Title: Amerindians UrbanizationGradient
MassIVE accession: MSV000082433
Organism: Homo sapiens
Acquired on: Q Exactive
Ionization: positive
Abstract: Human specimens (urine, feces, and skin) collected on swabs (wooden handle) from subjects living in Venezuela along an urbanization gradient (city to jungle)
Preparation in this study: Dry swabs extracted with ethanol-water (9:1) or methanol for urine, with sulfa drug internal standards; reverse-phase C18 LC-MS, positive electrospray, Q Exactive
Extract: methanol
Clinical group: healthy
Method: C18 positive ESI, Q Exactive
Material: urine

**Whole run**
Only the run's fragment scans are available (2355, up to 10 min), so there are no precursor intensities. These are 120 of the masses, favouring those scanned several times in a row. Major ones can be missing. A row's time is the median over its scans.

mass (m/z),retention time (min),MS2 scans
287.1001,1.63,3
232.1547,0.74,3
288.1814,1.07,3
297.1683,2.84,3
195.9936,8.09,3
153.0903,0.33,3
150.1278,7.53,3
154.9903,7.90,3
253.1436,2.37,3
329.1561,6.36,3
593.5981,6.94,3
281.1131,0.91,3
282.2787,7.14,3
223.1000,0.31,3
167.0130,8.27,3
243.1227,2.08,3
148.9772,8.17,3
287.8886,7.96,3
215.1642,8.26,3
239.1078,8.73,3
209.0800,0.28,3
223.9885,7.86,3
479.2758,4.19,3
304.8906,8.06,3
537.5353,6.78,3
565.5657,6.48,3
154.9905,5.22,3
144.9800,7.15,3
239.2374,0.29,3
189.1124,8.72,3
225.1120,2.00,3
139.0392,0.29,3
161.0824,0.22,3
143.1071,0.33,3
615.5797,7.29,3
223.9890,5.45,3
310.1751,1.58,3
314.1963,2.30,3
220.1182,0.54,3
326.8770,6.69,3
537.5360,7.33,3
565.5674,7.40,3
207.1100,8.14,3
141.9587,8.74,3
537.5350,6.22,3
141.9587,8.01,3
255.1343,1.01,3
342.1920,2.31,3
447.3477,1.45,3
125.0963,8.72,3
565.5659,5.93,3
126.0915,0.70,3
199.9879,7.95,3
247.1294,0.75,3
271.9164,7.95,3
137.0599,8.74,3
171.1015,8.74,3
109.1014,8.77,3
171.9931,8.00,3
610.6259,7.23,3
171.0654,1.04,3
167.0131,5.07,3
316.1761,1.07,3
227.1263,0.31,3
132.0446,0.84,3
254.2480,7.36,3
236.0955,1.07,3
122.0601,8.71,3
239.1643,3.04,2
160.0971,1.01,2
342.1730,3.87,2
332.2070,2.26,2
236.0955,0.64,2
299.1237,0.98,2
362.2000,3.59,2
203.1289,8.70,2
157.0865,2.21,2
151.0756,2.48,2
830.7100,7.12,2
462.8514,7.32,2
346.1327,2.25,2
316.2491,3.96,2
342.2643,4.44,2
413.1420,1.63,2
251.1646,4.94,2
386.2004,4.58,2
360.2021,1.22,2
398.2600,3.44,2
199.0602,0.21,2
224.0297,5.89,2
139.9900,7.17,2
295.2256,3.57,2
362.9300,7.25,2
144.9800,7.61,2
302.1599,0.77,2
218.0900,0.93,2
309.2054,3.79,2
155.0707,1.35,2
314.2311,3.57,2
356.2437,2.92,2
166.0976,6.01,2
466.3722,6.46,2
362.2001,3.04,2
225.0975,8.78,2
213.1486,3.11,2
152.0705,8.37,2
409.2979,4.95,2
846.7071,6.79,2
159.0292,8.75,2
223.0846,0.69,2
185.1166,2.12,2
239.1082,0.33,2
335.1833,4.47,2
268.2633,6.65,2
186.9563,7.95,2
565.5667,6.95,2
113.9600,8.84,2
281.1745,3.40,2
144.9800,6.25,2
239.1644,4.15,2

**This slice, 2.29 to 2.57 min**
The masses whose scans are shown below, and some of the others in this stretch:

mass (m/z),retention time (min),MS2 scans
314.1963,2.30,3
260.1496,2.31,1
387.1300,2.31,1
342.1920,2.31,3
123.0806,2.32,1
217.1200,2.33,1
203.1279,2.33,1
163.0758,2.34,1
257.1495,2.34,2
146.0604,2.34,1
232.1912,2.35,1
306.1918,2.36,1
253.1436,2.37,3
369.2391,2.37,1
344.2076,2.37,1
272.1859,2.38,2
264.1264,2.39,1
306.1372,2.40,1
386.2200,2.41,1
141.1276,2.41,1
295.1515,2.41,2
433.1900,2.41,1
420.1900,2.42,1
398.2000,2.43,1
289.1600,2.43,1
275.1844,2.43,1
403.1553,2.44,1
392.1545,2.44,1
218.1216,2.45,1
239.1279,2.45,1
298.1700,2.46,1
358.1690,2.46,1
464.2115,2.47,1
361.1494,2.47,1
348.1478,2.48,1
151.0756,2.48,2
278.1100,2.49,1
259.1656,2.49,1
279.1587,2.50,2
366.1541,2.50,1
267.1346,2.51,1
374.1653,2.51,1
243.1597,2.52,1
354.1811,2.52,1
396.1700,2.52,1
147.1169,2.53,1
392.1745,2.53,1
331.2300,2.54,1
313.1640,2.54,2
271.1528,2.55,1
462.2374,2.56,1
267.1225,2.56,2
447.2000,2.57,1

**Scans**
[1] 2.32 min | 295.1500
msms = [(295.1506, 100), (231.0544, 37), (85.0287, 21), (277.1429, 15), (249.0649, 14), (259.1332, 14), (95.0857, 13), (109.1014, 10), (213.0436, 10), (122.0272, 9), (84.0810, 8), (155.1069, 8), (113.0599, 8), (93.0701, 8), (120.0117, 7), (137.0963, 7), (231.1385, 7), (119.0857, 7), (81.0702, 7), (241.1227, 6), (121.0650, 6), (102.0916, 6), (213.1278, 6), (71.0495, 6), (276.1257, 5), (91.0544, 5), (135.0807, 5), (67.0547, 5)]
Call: Low-mass fragments fit 155.1069 C9H15O2+, 137.0963 C9H13O+, 119.0857 C9H11+, 113.0599 C6H9O2+, 109.1014 C8H13+, 102.0916 C5H12NO+, 95.0857 C7H11+, 93.0701 C7H9+, 91.0544 C7H7+, 85.0287 C4H5O2+, 84.0810 C5H10N+, 81.0702 C6H9+, 71.0495 C4H7O+, 67.0547 C5H7+.

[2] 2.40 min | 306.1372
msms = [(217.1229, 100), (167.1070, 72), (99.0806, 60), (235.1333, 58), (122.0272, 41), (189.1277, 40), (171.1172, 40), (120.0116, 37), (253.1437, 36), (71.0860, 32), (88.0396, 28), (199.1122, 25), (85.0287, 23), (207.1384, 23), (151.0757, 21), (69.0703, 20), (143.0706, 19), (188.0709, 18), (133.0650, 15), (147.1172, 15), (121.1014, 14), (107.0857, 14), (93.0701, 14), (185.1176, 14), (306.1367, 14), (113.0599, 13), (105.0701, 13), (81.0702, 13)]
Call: Low-mass fragments fit 171.1172 C13H15+, 147.1172 C11H15+, 143.0706 C7H11O3+, 121.1014 C9H13+, 113.0599 C6H9O2+, 107.0857 C8H11+, 105.0701 C8H9+, 99.0806 C6H11O+, 93.0701 C7H9+, 88.0396 C3H6NO2+, 85.0287 C4H5O2+, 81.0702 C6H9+, 71.0860 C5H11+, 69.0703 C5H9+.

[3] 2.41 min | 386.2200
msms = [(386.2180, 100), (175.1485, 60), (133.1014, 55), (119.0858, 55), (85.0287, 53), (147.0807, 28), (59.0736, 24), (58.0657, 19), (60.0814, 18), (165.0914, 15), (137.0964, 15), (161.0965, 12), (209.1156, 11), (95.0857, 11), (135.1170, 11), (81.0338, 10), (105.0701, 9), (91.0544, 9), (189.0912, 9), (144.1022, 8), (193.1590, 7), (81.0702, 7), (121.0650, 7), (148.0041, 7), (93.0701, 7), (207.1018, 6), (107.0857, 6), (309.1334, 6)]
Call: Ion C19H32NO7+, likely [M+H]+ of C19H31NO7; structure open. Likely class: Fatty Acyls.
Assigned peaks: m/z 58.0657 C3H8N+; m/z 60.0814 C3H10N+; m/z 81.0338 C5H5O+; m/z 81.0702 C6H9+; m/z 85.0287 C4H5O2+; m/z 91.0544 C7H7+; m/z 93.0701 C7H9+; m/z 95.0857 C7H11+; m/z 105.0701 C8H9+; m/z 107.0857 C8H11+; m/z 119.0858 C9H11+; m/z 121.0650 C8H9O+; m/z 133.1014 C10H13+; m/z 135.1170 C10H15+; m/z 137.0964 C9H13O+; m/z 144.1022 C7H14NO2+; m/z 147.0807 C10H11O+; m/z 161.0965 C11H13O+; m/z 165.0914 C10H13O2+; m/z 175.1485 C13H19+; m/z 189.0912 C12H13O2+; m/z 193.1590 C13H21O+; m/z 207.1018 C12H15O3+; m/z 309.1334 C16H21O6+; m/z 386.2180 C19H32NO7+ (precursor)

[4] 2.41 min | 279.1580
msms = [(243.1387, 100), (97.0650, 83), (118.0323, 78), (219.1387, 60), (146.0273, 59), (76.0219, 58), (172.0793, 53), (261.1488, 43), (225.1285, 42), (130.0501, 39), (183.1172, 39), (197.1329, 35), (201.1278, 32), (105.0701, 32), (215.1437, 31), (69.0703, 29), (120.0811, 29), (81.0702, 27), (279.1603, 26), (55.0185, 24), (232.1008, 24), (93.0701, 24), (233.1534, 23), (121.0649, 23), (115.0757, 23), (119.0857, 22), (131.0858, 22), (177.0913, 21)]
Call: Neutral losses: H2O to 261.1488, CH2O2 to 233.1534. Low-mass fragments fit 131.0858 C10H11+, 121.0649 C8H9O+, 120.0811 C8H10N+, 119.0857 C9H11+, 115.0757 C6H11O2+, 105.0701 C8H9+, 97.0650 C6H9O+, 93.0701 C7H9+, 81.0702 C6H9+, 69.0703 C5H9+, 55.0185 C3H3O+.

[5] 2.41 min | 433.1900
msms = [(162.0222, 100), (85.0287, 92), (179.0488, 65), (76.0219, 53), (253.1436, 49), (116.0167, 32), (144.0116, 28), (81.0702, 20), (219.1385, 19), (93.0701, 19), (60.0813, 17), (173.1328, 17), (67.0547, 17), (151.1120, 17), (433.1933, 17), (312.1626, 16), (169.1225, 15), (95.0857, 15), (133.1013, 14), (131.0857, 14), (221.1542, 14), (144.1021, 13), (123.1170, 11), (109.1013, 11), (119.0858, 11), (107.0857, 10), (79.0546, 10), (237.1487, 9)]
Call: Low-mass fragments fit 173.1328 C13H17+, 151.1120 C10H15O+, 133.1013 C10H13+, 131.0857 C10H11+, 123.1170 C9H15+, 119.0858 C9H11+, 109.1013 C8H13+, 107.0857 C8H11+, 95.0857 C7H11+, 93.0701 C7H9+, 85.0287 C4H5O2+, 81.0702 C6H9+, 79.0546 C6H7+, 67.0547 C5H7+, 60.0813 C3H10N+. Formula candidates: C21H29N4O4S+ 0.25.

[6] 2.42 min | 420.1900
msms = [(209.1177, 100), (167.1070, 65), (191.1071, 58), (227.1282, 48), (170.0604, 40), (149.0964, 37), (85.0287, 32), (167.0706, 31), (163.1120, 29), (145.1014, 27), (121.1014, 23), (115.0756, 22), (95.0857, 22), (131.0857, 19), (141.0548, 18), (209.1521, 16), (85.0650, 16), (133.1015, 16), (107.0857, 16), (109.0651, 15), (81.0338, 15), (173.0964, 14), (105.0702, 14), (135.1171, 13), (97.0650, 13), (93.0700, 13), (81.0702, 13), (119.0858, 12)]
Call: Low-mass fragments fit 163.1120 C11H15O+, 149.0964 C10H13O+, 145.1014 C11H13+, 141.0548 C7H9O3+, 135.1171 C10H15+, 133.1015 C10H13+, 131.0857 C10H11+, 121.1014 C9H13+, 119.0858 C9H11+, 115.0756 C6H11O2+, 109.0651 C7H9O+, 107.0857 C8H11+, 105.0702 C8H9+, 97.0650 C6H9O+, 95.0857 C7H11+, 93.0700 C7H9+, 85.0650 C5H9O+, 85.0287 C4H5O2+, 81.0702 C6H9+, 81.0338 C5H5O+.

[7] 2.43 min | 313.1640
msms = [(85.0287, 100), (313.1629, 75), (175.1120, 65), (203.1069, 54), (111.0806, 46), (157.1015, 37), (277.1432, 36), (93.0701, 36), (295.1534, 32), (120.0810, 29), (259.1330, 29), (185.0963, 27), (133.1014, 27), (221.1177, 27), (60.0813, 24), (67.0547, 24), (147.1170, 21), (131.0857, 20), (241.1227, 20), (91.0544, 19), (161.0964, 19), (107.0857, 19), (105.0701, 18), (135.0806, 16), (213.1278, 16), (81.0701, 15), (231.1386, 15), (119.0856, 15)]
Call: Neutral losses: H2O to 295.1534, 2 H2O to 277.1432, 3 H2O to 259.1330, C6H12O6 to 133.1014. Low-mass fragments fit 157.1015 C12H13+, 147.1170 C11H15+, 135.0806 C9H11O+, 133.1014 C10H13+, 131.0857 C10H11+, 120.0810 C8H10N+, 119.0856 C9H11+, 111.0806 C7H11O+, 107.0857 C8H11+, 105.0701 C8H9+, 93.0701 C7H9+, 91.0544 C7H7+, 85.0287 C4H5O2+, 81.0701 C6H9+, 67.0547 C5H7+, 60.0813 C3H10N+.

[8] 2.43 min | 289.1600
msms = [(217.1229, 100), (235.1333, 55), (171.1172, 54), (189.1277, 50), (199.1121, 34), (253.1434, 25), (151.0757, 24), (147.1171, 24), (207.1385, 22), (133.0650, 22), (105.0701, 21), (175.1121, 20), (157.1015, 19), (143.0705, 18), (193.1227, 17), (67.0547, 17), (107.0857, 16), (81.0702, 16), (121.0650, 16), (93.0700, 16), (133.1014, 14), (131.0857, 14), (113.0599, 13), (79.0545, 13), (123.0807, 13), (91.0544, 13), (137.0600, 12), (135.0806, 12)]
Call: Low-mass fragments fit 171.1172 C13H15+, 157.1015 C12H13+, 143.0705 C7H11O3+, 131.0857 C10H11+, 123.0807 C8H11O+, 113.0599 C6H9O2+, 107.0857 C8H11+, 105.0701 C8H9+, 93.0700 C7H9+, 91.0544 C7H7+, 81.0702 C6H9+, 79.0545 C6H7+, 67.0547 C5H7+.

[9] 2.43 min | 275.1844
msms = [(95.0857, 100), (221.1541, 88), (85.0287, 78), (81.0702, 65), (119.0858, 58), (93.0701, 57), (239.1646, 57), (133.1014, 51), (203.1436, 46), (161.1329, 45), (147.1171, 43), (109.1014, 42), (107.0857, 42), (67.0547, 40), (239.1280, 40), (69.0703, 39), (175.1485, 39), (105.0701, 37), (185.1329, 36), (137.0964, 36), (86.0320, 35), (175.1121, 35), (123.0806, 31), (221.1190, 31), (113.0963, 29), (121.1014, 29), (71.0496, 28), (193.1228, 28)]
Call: Ion C14H27O5+, likely [M+H]+ of C14H26O5; structure open.
Assigned peaks: m/z 67.0547 C5H7+; m/z 69.0703 C5H9+; m/z 71.0496 C4H7O+; m/z 81.0702 C6H9+; m/z 85.0287 C4H5O2+; m/z 93.0701 C7H9+; m/z 95.0857 C7H11+; m/z 105.0701 C8H9+; m/z 107.0857 C8H11+; m/z 109.1014 C8H13+; m/z 113.0963 C7H13O+; m/z 119.0858 C9H11+; m/z 121.1014 C9H13+; m/z 123.0806 C8H11O+; m/z 133.1014 C10H13+; m/z 137.0964 C9H13O+; m/z 147.1171 C11H15+; m/z 161.1329 C12H17+; m/z 175.1121 C12H15O+; m/z 175.1485 C13H19+; m/z 185.1329 C14H17+; m/z 193.1228 C12H17O2+; m/z 203.1436 C14H19O+; m/z 221.1541 C14H21O2+ (3 H2O lost); m/z 239.1646 C14H23O3+ (2 H2O lost)

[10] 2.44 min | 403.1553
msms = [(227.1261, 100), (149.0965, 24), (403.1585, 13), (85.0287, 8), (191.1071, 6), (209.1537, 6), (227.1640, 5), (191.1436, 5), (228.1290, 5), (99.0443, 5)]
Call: Ion formula probably C16H28NaO10+.
Assigned peaks: m/z 85.0287 C4H5O2+; m/z 99.0443 C5H7O2+; m/z 149.0965 C10H13O+; m/z 191.1071 C12H15O2+; m/z 191.1436 C13H19O+; m/z 209.1537 C13H21O2+; m/z 227.1261 C10H20NaO4+; m/z 227.1640 C13H23O3+; m/z 403.1585 C16H28NaO10+ (precursor)

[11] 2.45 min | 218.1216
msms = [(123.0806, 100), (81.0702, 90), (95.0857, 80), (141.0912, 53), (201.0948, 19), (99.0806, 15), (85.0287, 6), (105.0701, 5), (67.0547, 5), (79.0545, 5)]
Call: Ion formula probably C10H20NO2S+.
Assigned peaks: m/z 67.0547 C5H7+; m/z 79.0545 C6H7+; m/z 81.0702 C6H9+; m/z 85.0287 C4H5O2+; m/z 95.0857 C7H11+; m/z 99.0806 C6H11O+; m/z 105.0701 C8H9+; m/z 123.0806 C8H11O+; m/z 141.0912 C8H13O2+ (C2H7NS lost); m/z 201.0948 C10H17O2S+ (NH3 lost)

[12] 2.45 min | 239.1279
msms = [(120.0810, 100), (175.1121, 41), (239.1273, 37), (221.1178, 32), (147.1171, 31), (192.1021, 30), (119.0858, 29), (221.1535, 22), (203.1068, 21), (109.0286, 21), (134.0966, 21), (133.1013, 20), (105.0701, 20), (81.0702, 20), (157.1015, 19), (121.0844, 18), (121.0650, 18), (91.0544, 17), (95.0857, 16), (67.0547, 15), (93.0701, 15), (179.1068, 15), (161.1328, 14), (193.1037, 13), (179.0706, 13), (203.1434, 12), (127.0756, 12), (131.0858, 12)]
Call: Neutral losses: H2O to 221.1178, 2 H2O to 203.1068, CH2O2 + H2O to 175.1121, C6H10O4 to 93.0701. Low-mass fragments fit 161.1328 C12H17+, 147.1171 C11H15+, 134.0966 C9H12N+, 133.1013 C10H13+, 131.0858 C10H11+, 127.0756 C7H11O2+, 121.0650 C8H9O+, 120.0810 C8H10N+, 119.0858 C9H11+, 109.0286 C6H5O2+, 105.0701 C8H9+, 95.0857 C7H11+, 93.0701 C7H9+, 91.0544 C7H7+, 81.0702 C6H9+, 67.0547 C5H7+.

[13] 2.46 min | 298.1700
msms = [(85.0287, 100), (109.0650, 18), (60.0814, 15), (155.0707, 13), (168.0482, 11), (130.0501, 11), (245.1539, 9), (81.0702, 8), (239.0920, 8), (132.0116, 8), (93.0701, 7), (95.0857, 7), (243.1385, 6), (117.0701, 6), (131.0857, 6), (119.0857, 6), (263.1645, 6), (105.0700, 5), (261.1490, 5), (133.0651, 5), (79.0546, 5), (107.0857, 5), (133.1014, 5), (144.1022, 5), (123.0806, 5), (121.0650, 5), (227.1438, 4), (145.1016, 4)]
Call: Low-mass fragments fit 131.0857 C10H11+, 119.0857 C9H11+, 117.0701 C9H9+, 109.0650 C7H9O+, 107.0857 C8H11+, 105.0700 C8H9+, 95.0857 C7H11+, 93.0701 C7H9+, 85.0287 C4H5O2+, 81.0702 C6H9+, 79.0546 C6H7+, 60.0814 C3H10N+.

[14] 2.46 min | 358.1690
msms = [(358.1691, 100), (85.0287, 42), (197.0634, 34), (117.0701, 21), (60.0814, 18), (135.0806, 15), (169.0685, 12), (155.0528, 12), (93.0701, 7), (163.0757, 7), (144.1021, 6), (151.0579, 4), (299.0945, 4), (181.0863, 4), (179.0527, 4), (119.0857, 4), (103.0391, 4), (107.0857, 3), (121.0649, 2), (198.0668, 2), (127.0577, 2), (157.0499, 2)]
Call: Neutral losses: C3H9N to 299.0945. Formula candidates: C17H28NO5S+ 0.80. If C17H28NO5S+: fragments: 299.0945 C14H19O5S+, 197.0634 C10H13O2S+, 181.0863 C10H13O3+, 179.0527 C10H11OS+, 169.0685 C9H13OS+, 163.0757 C10H11O2+, 157.0499 C7H9O4+, 155.0528 C8H11OS+, 151.0579 C9H11S+, 144.1021 C7H14NO2+, 135.0806 C9H11O+, 127.0577 C7H11S+, 121.0649 C8H9O+, 119.0857 C9H11+, 117.0701 C9H9+, 107.0857 C8H11+, 103.0391 C4H7O3+, 93.0701 C7H9+, 85.0287 C4H5O2+, 60.0814 C3H10N+.

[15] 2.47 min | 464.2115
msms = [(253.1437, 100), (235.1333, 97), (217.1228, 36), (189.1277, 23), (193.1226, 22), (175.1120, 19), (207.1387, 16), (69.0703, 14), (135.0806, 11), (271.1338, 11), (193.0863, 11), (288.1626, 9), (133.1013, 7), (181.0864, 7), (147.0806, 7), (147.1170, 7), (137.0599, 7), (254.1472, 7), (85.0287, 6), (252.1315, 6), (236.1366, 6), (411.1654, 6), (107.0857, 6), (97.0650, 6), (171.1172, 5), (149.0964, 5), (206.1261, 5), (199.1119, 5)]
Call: Low-mass fragments fit 171.1172 C13H15+, 147.1170 C11H15+, 133.1013 C10H13+, 107.0857 C8H11+, 97.0650 C6H9O+, 85.0287 C4H5O2+, 69.0703 C5H9+. Formula candidates: C24H34NO6S+ 0.17.

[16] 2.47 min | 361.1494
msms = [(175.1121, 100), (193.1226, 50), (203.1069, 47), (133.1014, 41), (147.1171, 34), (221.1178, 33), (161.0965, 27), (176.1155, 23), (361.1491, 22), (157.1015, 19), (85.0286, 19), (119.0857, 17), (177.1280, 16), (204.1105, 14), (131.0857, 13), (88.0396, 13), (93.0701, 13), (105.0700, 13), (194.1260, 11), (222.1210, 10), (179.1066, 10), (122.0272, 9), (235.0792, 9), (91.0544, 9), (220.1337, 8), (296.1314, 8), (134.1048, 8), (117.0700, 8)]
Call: Ion formula probably C16H25O9+. Another ion of the same compound would help confirm this.
Assigned peaks: m/z 85.0286 C4H5O2+; m/z 91.0544 C7H7+; m/z 93.0701 C7H9+; m/z 105.0700 C8H9+; m/z 117.0700 C9H9+; m/z 119.0857 C9H11+; m/z 131.0857 C10H11+; m/z 133.1014 C10H13+; m/z 147.1171 C11H15+; m/z 157.1015 C12H13+; m/z 161.0965 C11H13O+; m/z 175.1121 C12H15O+; m/z 177.1280 C12H17O+; m/z 179.1066 C11H15O2+; m/z 193.1226 C12H17O2+; m/z 203.1069 C13H15O2+; m/z 221.1178 C13H17O3+; m/z 361.1491 C16H25O9+ (precursor)

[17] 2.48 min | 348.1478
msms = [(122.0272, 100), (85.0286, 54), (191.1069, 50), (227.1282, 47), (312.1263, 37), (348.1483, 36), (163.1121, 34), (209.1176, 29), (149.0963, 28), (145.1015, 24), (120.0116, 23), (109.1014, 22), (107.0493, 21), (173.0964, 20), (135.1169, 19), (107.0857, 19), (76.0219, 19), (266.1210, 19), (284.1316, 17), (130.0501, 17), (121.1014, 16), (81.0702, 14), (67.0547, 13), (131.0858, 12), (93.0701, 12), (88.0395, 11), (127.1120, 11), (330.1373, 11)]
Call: Ion C15H26NO6S+, likely [M+H]+ of C15H25NO6S; structure open.
Structure candidates for C15H25NO6S [M+H]+, most likely first: NC(CSC(C=CCCCCCCC(=O)O)CC(=O)O)C(=O)O (in silico), p=0.06; NC(CSC1CC(=O)OC1CCCCCCCC(=O)O)C(=O)O (in silico), p=0.04; other, p=0.90
Assigned peaks: m/z 67.0547 C5H7+; m/z 76.0219 C2H6NS+; m/z 81.0702 C6H9+; m/z 85.0286 C4H5O2+; m/z 88.0395 C3H6NO2+; m/z 93.0701 C7H9+; m/z 107.0493 C7H7O+; m/z 107.0857 C8H11+; m/z 109.1014 C8H13+; m/z 120.0116 C3H6NO2S+; m/z 121.1014 C9H13+; m/z 122.0272 C3H8NO2S+; m/z 127.1120 C8H15O+; m/z 130.0501 C5H8NO3+; m/z 131.0858 C10H11+; m/z 135.1169 C10H15+; m/z 145.1015 C11H13+; m/z 149.0963 C10H13O+; m/z 163.1121 C11H15O+; m/z 173.0964 C12H13O+; m/z 191.1069 C12H15O2+; m/z 209.1176 C12H17O3+; m/z 227.1282 C12H19O4+; m/z 266.1210 C14H20NO2S+; m/z 284.1316 C14H22NO3S+ (CH2O2 + H2O lost); m/z 312.1263 C15H22NO4S+ (2 H2O lost); m/z 330.1373 C15H24NO5S+ (H2O lost); m/z 348.1483 C15H26NO6S+ (precursor)

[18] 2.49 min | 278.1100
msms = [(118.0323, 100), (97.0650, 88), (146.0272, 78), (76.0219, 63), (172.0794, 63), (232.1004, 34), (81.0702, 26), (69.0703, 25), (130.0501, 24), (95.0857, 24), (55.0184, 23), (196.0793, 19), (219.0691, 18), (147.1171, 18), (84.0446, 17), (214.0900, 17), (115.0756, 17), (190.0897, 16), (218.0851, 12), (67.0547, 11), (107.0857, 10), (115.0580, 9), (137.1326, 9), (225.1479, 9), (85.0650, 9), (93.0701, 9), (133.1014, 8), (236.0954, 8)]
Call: Low-mass fragments fit 130.0501 C5H8NO3+, 115.0756 C6H11O2+, 97.0650 C6H9O+, 95.0857 C7H11+, 93.0701 C7H9+, 85.0650 C5H9O+, 84.0446 C4H6NO+, 81.0702 C6H9+, 69.0703 C5H9+, 67.0547 C5H7+, 55.0184 C3H3O+.

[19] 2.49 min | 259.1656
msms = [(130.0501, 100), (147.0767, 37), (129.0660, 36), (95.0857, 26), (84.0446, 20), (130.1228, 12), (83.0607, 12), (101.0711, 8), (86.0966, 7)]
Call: Tentatively 4-methylhexanoylglutamine, CCC(C)CCC(=O)NC(CCC(N)=O)C(=O)O or a related isomer (C12H22N2O4, [M+H]+). Likely class: Carboxylic acids and derivatives.
Assigned peaks: m/z 83.0607 C4H7N2+; m/z 84.0446 C4H6NO+; m/z 86.0966 C5H12N+; m/z 95.0857 C7H11+; m/z 101.0711 C4H9N2O+; m/z 129.0660 C5H9N2O2+; m/z 130.0501 C5H8NO3+; m/z 130.1228 C7H16NO+; m/z 147.0767 C5H11N2O3+

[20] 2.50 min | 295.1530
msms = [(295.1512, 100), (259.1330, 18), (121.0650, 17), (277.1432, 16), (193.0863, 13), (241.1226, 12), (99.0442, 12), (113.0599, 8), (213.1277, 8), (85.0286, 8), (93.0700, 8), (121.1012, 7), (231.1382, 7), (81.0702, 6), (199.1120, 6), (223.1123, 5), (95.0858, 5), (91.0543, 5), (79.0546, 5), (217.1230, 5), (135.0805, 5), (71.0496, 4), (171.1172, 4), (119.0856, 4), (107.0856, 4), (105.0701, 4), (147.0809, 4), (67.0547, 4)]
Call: Ion formula probably C14H24NaO5+. Another ion of the same compound would help confirm this.
Assigned peaks: m/z 67.0547 C5H7+; m/z 71.0496 C4H7O+; m/z 79.0546 C6H7+; m/z 81.0702 C6H9+; m/z 85.0286 C4H5O2+; m/z 91.0543 C7H7+; m/z 93.0700 C7H9+; m/z 95.0858 C7H11+; m/z 99.0442 C5H7O2+; m/z 105.0701 C8H9+; m/z 107.0856 C8H11+; m/z 113.0599 C6H9O2+; m/z 119.0856 C9H11+; m/z 121.0650 C8H9O+; m/z 121.1012 C9H13+; m/z 135.0805 C9H11O+; m/z 147.0809 C10H11O+; m/z 171.1172 C13H15+; m/z 193.0863 C11H13O3+; m/z 199.1120 C14H15O+; m/z 217.1230 C14H17O2+; m/z 295.1512 C14H24NaO5+ (precursor)

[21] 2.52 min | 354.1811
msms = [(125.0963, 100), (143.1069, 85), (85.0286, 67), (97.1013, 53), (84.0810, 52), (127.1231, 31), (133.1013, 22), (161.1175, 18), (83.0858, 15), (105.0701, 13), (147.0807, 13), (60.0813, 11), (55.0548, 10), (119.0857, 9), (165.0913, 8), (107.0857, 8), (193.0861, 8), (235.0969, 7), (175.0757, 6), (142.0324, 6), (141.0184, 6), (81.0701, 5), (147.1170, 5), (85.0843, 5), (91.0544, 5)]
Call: Formula candidates: C20H24N3O3+ 0.71. If right, neutral C20H23N3O3, [M+H]+. If C20H24N3O3+: fragments: 193.0861 C11H13O3+, 175.0757 C11H11O2+, 165.0913 C10H13O2+, 161.1175 C8H17O3+, 147.1170 C11H15+, 147.0807 C10H11O+, 143.1069 C8H15O2+, 133.1013 C10H13+, 127.1231 C7H15N2+, 125.0963 C8H13O+, 119.0857 C9H11+, 107.0857 C8H11+, 105.0701 C8H9+, 97.1013 C7H13+, 91.0544 C7H7+, 85.0286 C4H5O2+, 84.0810 C5H10N+, 83.0858 C6H11+, 81.0701 C6H9+, 60.0813 C3H10N+, 55.0548 C4H7+.

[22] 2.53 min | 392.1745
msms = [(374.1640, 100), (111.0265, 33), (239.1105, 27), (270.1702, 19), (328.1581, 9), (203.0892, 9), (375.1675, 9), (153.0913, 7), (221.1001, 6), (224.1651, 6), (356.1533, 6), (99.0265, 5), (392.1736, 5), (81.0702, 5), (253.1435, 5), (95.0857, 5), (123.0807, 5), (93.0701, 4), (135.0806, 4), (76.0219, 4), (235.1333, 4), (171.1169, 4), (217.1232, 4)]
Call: Ion formula probably C17H30NO7S+. Another ion of the same compound would help confirm this.
Assigned peaks: m/z 76.0219 C2H6NS+; m/z 81.0702 C6H9+; m/z 93.0701 C7H9+; m/z 95.0857 C7H11+; m/z 99.0265 C5H7S+; m/z 111.0265 C6H7S+; m/z 123.0807 C8H11O+; m/z 135.0806 C9H11O+; m/z 153.0913 C9H13O2+; m/z 171.1169 C13H15+; m/z 203.0892 C13H15S+; m/z 217.1232 C14H17O2+; m/z 224.1651 C13H22NO2+; m/z 235.1333 C14H19O3+; m/z 239.1105 C13H19O2S+; m/z 253.1435 C14H21O4+; m/z 270.1702 C14H24NO4+; m/z 328.1581 C16H26NO4S+ (CH2O2 + H2O lost); m/z 356.1533 C17H26NO5S+ (2 H2O lost); m/z 374.1640 C17H28NO6S+ (H2O lost); m/z 392.1736 C17H30NO7S+ (precursor)

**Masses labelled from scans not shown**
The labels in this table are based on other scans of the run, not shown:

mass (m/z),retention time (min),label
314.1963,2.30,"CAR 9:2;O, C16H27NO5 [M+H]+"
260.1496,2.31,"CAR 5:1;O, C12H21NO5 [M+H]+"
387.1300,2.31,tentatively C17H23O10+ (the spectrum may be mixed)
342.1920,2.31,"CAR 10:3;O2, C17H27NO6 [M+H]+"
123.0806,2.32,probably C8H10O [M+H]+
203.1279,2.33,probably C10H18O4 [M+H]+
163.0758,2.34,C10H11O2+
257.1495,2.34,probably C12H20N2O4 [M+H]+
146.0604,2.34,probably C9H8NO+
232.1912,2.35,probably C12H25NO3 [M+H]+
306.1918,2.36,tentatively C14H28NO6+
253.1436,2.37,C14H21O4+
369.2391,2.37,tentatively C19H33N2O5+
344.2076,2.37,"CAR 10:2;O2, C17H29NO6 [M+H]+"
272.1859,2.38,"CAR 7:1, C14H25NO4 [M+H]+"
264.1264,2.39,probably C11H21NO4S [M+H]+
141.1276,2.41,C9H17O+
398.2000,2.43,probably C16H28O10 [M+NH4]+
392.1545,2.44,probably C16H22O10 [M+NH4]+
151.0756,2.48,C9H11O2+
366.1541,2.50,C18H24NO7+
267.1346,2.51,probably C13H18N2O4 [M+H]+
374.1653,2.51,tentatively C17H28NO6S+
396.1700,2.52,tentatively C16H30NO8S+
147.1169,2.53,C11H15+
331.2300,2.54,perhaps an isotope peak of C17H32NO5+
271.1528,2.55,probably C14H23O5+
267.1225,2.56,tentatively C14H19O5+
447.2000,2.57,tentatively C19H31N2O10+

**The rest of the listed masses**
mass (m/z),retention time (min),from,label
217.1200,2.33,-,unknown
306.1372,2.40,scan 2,unknown
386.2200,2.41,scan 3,probably C19H31NO7 [M+H]+
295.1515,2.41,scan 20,tentatively C14H24NaO5+
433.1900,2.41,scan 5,unknown
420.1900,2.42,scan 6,unknown
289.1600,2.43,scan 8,unknown
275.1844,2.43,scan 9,probably C14H26O5 [M+H]+
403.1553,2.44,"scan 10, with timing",probably [M+Na]+ of the molecule that gives 398.2000 (C16H28O10)
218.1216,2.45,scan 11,tentatively C10H20NO2S+
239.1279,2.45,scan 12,unknown
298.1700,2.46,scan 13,unknown
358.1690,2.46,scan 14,unknown
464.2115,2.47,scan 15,unknown
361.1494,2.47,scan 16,tentatively C16H25O9+
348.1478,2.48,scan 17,probably C15H25NO6S [M+H]+
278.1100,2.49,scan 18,unknown
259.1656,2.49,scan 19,"tentatively 4-methylhexanoylglutamine or an isomer, C12H22N2O4 [M+H]+"
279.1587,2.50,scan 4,unknown
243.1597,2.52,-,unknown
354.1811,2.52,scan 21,unknown
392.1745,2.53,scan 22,tentatively C17H30NO7S+
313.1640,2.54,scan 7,unknown
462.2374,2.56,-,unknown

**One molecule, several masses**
- At 2.43 min, 2 masses probably come from one molecule, C16H28O10: 398.2000 [M+NH4]+ and 403.1553 [M+Na]+.